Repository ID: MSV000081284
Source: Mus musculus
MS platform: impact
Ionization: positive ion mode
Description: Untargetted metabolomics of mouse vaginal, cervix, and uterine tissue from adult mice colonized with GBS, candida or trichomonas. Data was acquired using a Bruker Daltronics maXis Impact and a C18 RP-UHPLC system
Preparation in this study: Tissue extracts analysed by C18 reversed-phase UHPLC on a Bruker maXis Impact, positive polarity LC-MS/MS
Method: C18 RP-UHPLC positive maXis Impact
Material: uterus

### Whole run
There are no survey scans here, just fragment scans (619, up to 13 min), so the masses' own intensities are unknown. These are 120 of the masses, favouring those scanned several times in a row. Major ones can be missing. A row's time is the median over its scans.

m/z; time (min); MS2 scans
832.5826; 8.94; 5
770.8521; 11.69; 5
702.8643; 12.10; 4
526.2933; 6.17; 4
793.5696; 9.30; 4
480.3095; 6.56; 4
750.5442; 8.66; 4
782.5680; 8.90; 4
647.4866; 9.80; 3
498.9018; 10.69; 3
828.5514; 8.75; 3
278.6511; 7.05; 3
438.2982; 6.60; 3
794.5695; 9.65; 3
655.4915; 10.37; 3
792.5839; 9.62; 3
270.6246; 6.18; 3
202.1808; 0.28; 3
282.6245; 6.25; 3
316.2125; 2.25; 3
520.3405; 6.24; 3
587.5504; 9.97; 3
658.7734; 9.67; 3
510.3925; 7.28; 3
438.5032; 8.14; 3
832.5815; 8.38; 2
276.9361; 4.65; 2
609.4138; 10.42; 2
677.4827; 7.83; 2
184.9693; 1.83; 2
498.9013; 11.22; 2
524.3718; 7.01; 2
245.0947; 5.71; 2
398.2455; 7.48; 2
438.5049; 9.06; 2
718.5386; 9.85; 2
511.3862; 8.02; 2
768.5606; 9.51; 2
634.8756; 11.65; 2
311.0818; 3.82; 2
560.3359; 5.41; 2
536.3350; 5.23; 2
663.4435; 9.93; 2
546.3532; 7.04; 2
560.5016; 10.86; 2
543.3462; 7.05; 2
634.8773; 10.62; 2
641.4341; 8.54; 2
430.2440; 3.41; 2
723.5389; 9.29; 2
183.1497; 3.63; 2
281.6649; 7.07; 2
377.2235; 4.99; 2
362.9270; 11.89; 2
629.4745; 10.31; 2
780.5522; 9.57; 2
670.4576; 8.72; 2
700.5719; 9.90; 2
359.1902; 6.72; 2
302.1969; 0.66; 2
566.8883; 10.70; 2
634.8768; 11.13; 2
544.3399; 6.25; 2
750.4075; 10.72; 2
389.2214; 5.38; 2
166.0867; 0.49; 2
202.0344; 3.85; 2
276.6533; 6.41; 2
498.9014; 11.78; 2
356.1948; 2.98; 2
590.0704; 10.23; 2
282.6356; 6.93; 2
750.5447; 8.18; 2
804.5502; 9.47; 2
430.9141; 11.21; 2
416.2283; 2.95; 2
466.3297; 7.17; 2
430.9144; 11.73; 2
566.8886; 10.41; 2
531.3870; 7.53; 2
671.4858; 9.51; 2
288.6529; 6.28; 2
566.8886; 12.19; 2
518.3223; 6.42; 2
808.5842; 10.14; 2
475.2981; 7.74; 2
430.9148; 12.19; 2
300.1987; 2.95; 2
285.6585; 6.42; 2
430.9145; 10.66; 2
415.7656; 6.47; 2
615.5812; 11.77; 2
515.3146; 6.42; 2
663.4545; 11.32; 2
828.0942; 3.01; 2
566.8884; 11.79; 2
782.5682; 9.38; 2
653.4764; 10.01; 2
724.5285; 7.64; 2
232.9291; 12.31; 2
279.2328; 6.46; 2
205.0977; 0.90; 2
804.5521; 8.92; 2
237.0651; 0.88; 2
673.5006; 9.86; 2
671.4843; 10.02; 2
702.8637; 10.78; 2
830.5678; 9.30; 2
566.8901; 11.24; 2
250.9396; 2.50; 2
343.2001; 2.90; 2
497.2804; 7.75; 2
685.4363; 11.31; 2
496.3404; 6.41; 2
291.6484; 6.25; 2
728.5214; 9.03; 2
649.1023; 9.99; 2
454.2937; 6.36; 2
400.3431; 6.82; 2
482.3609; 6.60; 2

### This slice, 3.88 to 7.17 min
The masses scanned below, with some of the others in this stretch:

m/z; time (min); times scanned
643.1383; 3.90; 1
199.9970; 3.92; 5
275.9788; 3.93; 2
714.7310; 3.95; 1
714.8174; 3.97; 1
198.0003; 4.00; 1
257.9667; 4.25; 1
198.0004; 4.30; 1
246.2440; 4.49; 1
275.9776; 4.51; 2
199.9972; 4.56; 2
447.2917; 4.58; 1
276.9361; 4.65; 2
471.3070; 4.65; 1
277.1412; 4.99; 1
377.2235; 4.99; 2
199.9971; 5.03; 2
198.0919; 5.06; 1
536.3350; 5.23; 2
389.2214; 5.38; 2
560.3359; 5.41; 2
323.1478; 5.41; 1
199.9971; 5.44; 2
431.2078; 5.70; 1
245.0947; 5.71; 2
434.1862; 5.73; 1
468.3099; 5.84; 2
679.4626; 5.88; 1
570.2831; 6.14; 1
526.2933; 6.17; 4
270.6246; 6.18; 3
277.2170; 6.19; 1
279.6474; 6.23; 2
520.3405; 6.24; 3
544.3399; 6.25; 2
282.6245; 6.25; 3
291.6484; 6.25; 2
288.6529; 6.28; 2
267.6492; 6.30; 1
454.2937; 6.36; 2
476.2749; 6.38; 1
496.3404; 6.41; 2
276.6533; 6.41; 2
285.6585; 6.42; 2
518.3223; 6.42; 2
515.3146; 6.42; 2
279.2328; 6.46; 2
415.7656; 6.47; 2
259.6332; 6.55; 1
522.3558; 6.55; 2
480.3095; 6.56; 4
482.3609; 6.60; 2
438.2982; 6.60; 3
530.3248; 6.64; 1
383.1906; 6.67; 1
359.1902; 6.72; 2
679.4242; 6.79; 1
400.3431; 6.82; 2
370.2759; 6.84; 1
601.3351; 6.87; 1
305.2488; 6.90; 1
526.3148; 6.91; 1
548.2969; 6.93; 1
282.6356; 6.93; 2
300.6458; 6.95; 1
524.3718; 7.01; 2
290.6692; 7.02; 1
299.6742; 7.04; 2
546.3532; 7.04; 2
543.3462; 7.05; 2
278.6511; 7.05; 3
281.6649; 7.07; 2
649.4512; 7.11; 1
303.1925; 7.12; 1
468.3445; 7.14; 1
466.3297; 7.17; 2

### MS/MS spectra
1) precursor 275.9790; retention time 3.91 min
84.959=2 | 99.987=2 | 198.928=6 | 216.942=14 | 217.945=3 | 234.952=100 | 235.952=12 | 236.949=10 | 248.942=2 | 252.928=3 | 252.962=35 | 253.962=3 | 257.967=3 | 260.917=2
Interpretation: Reads as inorganic or metal-containing ion. Estimated probability 0.80.

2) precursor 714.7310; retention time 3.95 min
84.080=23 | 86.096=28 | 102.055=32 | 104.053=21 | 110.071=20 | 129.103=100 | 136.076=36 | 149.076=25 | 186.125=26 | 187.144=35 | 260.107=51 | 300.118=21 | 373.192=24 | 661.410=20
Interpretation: No annotation.

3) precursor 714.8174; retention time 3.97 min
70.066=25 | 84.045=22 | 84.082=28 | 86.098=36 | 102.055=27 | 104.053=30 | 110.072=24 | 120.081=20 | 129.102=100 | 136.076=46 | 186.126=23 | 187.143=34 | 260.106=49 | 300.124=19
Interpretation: No confident match or formula.

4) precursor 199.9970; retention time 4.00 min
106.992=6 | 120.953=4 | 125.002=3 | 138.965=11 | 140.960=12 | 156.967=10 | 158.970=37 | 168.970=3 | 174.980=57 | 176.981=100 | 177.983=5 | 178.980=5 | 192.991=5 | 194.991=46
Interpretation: Reads as inorganic or metal-containing ion. Estimated probability 0.80.

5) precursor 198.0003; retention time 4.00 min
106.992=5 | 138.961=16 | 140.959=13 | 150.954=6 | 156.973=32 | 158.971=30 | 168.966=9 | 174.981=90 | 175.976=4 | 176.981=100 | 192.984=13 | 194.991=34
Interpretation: Reads as inorganic or metal-containing ion. Estimated probability 0.80.

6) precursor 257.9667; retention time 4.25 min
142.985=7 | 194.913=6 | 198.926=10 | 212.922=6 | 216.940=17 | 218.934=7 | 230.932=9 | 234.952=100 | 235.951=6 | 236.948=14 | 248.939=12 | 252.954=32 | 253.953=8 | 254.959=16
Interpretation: Reads as inorganic or metal-containing ion. Estimated probability 0.80.

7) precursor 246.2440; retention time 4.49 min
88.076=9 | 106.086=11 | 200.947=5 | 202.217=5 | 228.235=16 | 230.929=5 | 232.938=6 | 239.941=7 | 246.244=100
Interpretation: Fragment formulas: 106.086 C4H12NO2+, 88.076 C4H10NO+. Ion formula C14H32NO2+; adduct and structure open.

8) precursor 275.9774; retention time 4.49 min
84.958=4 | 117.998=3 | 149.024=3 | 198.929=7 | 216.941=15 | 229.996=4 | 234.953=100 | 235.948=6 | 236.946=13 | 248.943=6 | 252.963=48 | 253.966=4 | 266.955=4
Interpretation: Reads as inorganic or metal-containing ion. Estimated probability 0.80.

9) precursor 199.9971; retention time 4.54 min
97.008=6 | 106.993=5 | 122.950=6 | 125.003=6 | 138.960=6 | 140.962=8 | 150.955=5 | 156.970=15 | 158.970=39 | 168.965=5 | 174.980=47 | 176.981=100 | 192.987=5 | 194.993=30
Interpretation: Reads as inorganic or metal-containing ion. Estimated probability 0.80.

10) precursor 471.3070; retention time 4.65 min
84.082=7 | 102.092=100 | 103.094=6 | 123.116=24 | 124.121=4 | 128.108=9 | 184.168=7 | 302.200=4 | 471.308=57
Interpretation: Fragments: 128.108 C7H14NO+, 102.092 C5H12NO+, 84.082 C5H10N+. Ion C24H43N2O7+, likely [M+H]+ of C24H42N2O7; structure open. Estimated probability 0.80.

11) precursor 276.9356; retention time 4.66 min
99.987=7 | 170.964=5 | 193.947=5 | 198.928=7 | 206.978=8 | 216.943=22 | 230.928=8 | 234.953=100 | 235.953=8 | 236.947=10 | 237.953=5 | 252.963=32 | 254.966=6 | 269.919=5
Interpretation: Reads as inorganic or metal-containing ion. Estimated probability 0.80.

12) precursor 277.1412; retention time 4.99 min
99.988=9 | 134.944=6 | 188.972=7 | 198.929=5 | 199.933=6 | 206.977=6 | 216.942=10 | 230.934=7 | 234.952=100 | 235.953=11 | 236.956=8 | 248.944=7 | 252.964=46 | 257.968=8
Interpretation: Reads as inorganic or metal-containing ion. Estimated probability 0.80.

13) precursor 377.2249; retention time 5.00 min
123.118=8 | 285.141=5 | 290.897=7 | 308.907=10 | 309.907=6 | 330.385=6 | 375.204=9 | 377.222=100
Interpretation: Best ion formula, uncertain: C24H29N2O2+. A better scan would help confirm this.

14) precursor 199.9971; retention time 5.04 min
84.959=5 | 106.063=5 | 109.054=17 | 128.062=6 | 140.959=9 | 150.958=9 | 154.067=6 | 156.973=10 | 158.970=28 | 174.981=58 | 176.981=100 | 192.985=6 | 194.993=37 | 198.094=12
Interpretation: Reads as inorganic or metal-containing ion. Estimated probability 0.80.

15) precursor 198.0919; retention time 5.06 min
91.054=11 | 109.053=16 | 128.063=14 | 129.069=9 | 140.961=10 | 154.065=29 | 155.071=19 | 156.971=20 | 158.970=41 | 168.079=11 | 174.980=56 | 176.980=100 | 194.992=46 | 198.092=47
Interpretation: Ion formula C13H12NO+; adduct and structure open. A better scan would help confirm this. Much of the strong signal is not assigned to this ion.

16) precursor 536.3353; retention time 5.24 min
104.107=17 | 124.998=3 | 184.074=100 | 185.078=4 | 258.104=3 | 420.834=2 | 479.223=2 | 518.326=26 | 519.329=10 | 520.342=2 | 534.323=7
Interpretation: Peaks explained: 518.326 C26H49NO7P+, 184.074 C5H15NO4P+, 104.107 C5H14NO+. Ion C26H51NO8P+, likely [M+H]+ of C26H50NO8P; structure open. Estimated probability 0.79.

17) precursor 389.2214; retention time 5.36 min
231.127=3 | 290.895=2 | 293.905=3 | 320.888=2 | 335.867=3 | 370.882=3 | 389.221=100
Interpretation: Best ion formula, uncertain: C21H25N8+. A better scan would help confirm this.

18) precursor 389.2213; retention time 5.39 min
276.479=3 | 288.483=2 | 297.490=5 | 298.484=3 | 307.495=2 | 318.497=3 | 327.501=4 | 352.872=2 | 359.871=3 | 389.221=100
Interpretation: Best ion formula, uncertain: C23H30N2NaO2+. A better scan would help confirm this.

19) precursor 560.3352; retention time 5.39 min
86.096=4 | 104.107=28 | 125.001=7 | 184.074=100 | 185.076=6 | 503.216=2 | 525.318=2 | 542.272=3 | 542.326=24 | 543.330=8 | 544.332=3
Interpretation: Assigned ions: 184.074 C5H15NO4P+, 104.107 C5H14NO+. Ion C28H51NO8P+, likely [M+H]+ of C28H50NO8P; structure open. Estimated probability 0.99. Likely class: Glycerophospholipids.

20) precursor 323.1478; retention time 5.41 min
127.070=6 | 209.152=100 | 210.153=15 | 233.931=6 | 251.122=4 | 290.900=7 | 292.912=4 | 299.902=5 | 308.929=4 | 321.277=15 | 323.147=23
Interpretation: Best ion formula, uncertain: C15H24NaO6+. A better scan would help confirm this. Estimated probability 0.88.

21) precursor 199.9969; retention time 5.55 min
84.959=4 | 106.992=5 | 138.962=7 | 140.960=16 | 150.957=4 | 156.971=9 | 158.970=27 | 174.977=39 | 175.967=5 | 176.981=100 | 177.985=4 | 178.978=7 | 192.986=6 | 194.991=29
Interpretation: Reads as inorganic or metal-containing ion. A better scan would help confirm this. Estimated probability 0.56.

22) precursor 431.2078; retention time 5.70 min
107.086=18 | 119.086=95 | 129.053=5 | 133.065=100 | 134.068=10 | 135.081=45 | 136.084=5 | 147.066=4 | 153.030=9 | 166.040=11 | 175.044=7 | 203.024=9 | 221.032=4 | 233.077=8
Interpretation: Assigned ions: 135.081 C9H11O+, 133.065 C9H9O+, 119.086 C9H11+, 107.086 C8H11+. Ion C24H31O7+, likely [M+H]+ of C24H30O7; structure open. Estimated probability 0.84.

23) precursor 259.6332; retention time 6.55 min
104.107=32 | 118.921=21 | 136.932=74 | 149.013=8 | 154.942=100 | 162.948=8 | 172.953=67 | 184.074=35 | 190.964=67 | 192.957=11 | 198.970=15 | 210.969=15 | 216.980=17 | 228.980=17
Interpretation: Reads as inorganic or metal-containing ion. Estimated probability 0.80.

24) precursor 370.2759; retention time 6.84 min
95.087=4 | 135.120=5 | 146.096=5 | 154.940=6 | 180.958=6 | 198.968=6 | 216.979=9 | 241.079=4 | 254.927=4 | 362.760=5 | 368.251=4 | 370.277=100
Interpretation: Best ion formula, uncertain: C24H36NO2+. A better scan would help confirm this.

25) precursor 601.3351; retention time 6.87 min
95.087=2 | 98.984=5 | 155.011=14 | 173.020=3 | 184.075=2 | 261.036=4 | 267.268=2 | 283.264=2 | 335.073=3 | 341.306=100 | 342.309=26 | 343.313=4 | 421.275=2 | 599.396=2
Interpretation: Assigned ions: 341.306 C21H41O3+, 155.011 C3H8O5P+, 98.984 H4O4P+. Likely the lipid LPI 18:0 (C27H53O12P, [M+H]+). Estimated probability 0.78.

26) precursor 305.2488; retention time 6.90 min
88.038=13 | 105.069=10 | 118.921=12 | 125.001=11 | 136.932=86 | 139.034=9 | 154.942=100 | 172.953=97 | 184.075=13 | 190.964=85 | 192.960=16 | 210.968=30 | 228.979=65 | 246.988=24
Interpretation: Unknown.

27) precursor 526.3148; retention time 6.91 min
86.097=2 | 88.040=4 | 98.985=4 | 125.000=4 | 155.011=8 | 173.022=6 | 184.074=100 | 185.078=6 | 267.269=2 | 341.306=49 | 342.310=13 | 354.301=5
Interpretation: Fragment formulas: 341.306 C21H41O3+, 184.074 C5H15NO4P+, 173.022 C3H10O6P+, 155.011 C3H8O5P+. A weak lead: LPS 18:0, C24H48NO9P, [M+H]+. Estimated probability 0.57.

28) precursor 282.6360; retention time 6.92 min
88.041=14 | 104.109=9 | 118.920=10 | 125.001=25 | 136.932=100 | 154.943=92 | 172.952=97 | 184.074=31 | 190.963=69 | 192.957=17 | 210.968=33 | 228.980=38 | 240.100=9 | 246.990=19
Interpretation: Reads as inorganic or metal-containing ion. Estimated probability 0.80.

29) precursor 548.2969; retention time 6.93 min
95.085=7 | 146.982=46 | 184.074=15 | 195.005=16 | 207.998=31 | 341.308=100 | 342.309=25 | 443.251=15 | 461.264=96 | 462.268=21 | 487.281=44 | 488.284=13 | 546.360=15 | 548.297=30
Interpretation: Appears at about the same time as scan 27, and the two masses fit one molecule, C24H48NO9P, as [M+H]+ there and [M+Na]+ here. The ion is then C24H48NNaO9P+.

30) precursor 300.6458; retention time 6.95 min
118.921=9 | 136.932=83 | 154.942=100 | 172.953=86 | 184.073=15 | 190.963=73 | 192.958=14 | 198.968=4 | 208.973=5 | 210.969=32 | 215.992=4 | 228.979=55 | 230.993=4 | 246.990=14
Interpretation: Reads as inorganic or metal-containing ion. Estimated probability 0.80.

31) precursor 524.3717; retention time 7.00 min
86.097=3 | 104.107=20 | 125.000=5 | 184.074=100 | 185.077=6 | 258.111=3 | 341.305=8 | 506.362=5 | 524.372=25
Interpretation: Assigned ions: 341.305 C21H41O3+, 184.074 C5H15NO4P+, 104.107 C5H14NO+. Level 3: LPC 18:0 | C26H54NO7P | [M+H]+.

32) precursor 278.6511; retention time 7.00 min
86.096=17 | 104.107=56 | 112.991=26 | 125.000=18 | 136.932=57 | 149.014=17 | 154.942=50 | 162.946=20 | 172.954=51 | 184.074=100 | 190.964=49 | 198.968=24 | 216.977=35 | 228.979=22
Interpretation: Reads as inorganic or metal-containing ion. A better scan would help confirm this. Estimated probability 0.73.

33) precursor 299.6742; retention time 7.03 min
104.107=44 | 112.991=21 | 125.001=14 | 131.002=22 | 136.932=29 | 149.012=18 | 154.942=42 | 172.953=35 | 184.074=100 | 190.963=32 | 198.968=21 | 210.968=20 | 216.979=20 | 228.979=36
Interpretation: Unassigned.

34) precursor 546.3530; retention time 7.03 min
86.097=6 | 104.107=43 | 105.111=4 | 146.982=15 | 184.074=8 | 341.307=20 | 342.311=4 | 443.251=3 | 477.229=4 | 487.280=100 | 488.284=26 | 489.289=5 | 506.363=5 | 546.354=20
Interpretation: Comes out with scan 31, and together they fit one molecule, C26H54NO7P, as [M+H]+ there and [M+Na]+ here. Peaks explained: 487.280 C23H45NaO7P+, 341.307 C21H41O3+, 104.107 C5H14NO+. A weak lead: LPC 18:0, C26H54NO7P, [M+Na]+. Estimated probability 0.54.

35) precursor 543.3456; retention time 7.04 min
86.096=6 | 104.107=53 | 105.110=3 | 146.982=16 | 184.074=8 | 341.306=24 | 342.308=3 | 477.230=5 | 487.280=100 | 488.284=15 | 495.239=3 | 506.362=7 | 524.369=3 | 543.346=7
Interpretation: No annotation.

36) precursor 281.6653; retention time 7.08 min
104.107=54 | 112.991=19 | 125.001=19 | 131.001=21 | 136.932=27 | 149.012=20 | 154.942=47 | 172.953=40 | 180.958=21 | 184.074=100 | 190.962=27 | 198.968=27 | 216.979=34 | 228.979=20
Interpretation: Not annotated.

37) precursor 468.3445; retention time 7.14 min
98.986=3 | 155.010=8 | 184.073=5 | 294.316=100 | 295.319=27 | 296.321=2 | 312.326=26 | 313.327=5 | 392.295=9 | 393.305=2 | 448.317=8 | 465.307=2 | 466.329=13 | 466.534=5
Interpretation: Fragments: 392.295 C20H43NO4P+, 312.326 C20H42NO+, 294.316 C20H40N+, 184.073 C5H15NO4P+, 155.010 C3H8O5P+. Likely the lipid LPE O-18:0 (C23H50NO6P, [M+H]+). Estimated probability 0.88.

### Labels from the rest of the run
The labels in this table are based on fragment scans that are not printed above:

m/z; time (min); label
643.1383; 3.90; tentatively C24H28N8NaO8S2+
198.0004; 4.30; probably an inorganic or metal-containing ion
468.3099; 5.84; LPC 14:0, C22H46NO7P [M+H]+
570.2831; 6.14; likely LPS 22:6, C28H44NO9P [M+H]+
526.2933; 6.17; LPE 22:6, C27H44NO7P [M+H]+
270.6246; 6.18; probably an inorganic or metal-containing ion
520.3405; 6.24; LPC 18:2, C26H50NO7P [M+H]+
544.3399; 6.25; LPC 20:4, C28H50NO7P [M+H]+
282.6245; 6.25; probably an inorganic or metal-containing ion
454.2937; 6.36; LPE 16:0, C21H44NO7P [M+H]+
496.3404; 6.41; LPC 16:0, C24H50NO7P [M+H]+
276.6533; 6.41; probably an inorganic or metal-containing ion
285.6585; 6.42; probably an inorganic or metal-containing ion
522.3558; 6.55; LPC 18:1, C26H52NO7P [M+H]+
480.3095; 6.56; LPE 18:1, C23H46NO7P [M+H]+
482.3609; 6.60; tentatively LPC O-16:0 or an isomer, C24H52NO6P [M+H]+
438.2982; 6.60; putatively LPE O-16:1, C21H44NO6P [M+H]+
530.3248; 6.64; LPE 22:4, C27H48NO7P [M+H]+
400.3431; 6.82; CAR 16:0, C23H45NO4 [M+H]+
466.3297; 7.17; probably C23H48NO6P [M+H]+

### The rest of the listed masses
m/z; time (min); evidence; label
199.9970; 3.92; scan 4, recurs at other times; probably an inorganic or metal-containing ion (perhaps background, or a peak's tail)
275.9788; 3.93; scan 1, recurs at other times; probably an inorganic or metal-containing ion (perhaps background, or a peak's tail)
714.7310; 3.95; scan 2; no label
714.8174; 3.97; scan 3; no label
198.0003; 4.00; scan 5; probably an inorganic or metal-containing ion
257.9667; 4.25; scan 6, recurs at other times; probably an inorganic or metal-containing ion (perhaps background, or a peak's tail)
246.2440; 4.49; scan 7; probably C14H32NO2+
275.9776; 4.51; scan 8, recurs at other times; probably an inorganic or metal-containing ion (perhaps background, or a peak's tail)
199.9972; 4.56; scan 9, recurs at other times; probably an inorganic or metal-containing ion (perhaps background, or a peak's tail)
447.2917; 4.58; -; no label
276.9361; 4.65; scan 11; probably an inorganic or metal-containing ion
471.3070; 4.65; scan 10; probably C24H42N2O7 [M+H]+
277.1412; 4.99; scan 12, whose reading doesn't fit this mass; no label
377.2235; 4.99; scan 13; tentatively C24H29N2O2+
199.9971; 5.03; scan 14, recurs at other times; probably an inorganic or metal-containing ion (perhaps background, or a peak's tail)
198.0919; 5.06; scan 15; probably C13H12NO+ (the spectrum may be mixed)
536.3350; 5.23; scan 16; probably C26H50NO8P [M+H]+
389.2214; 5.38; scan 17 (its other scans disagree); tentatively C21H25N8+
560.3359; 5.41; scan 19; probably C28H50NO8P [M+H]+
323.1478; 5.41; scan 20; tentatively C15H24NaO6+
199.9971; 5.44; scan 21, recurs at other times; probably an inorganic or metal-containing ion (perhaps background, or a peak's tail)
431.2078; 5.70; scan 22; probably C24H30O7 [M+H]+
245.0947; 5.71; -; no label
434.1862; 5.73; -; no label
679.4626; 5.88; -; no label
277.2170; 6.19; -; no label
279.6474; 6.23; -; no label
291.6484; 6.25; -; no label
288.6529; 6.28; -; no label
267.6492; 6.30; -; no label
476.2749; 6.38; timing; probably [M+Na]+ of the molecule that gives 454.2937 (LPE 16:0)
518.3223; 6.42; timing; probably [M+Na]+ of the molecule that gives 496.3404 (LPC 16:0)
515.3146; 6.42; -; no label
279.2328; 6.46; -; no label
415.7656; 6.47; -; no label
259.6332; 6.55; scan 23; probably an inorganic or metal-containing ion
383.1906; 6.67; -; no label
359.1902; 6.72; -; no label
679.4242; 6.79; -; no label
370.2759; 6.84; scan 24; tentatively C24H36NO2+
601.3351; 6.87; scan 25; likely LPI 18:0, C27H53O12P [M+H]+
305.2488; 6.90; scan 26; no label
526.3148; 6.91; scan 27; tentatively LPS 18:0, C24H48NO9P [M+H]+
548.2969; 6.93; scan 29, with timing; probably [M+Na]+ of the molecule that gives 526.3148 (tentatively LPS 18:0)
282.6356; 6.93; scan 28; probably an inorganic or metal-containing ion
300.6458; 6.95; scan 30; probably an inorganic or metal-containing ion
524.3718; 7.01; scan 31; LPC 18:0, C26H54NO7P [M+H]+
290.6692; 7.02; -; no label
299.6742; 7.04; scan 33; no label
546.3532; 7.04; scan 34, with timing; probably [M+Na]+ of the molecule that gives 524.3718 (LPC 18:0)
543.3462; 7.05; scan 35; no label
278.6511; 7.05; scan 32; probably an inorganic or metal-containing ion
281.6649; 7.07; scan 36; no label
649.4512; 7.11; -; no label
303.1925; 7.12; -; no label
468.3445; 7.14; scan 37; likely LPE O-18:0, C23H50NO6P [M+H]+

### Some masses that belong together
- At 6.36 min, 2 masses probably come from one molecule, LPE 16:0 (C21H44NO7P): 454.2937 [M+H]+ and 476.2749 [M+Na]+.
- At 6.41 min, 2 masses probably come from one molecule, LPC 16:0 (C24H50NO7P): 496.3404 [M+H]+ and 518.3223 [M+Na]+.
- At 6.91 min, 2 masses probably come from one molecule, tentatively LPS 18:0 (C24H48NO9P): 526.3148 [M+H]+ and 548.2969 [M+Na]+.
- At 7.01 min, 2 masses probably come from one molecule, LPC 18:0 (C26H54NO7P): 524.3718 [M+H]+ and 546.3532 [M+Na]+.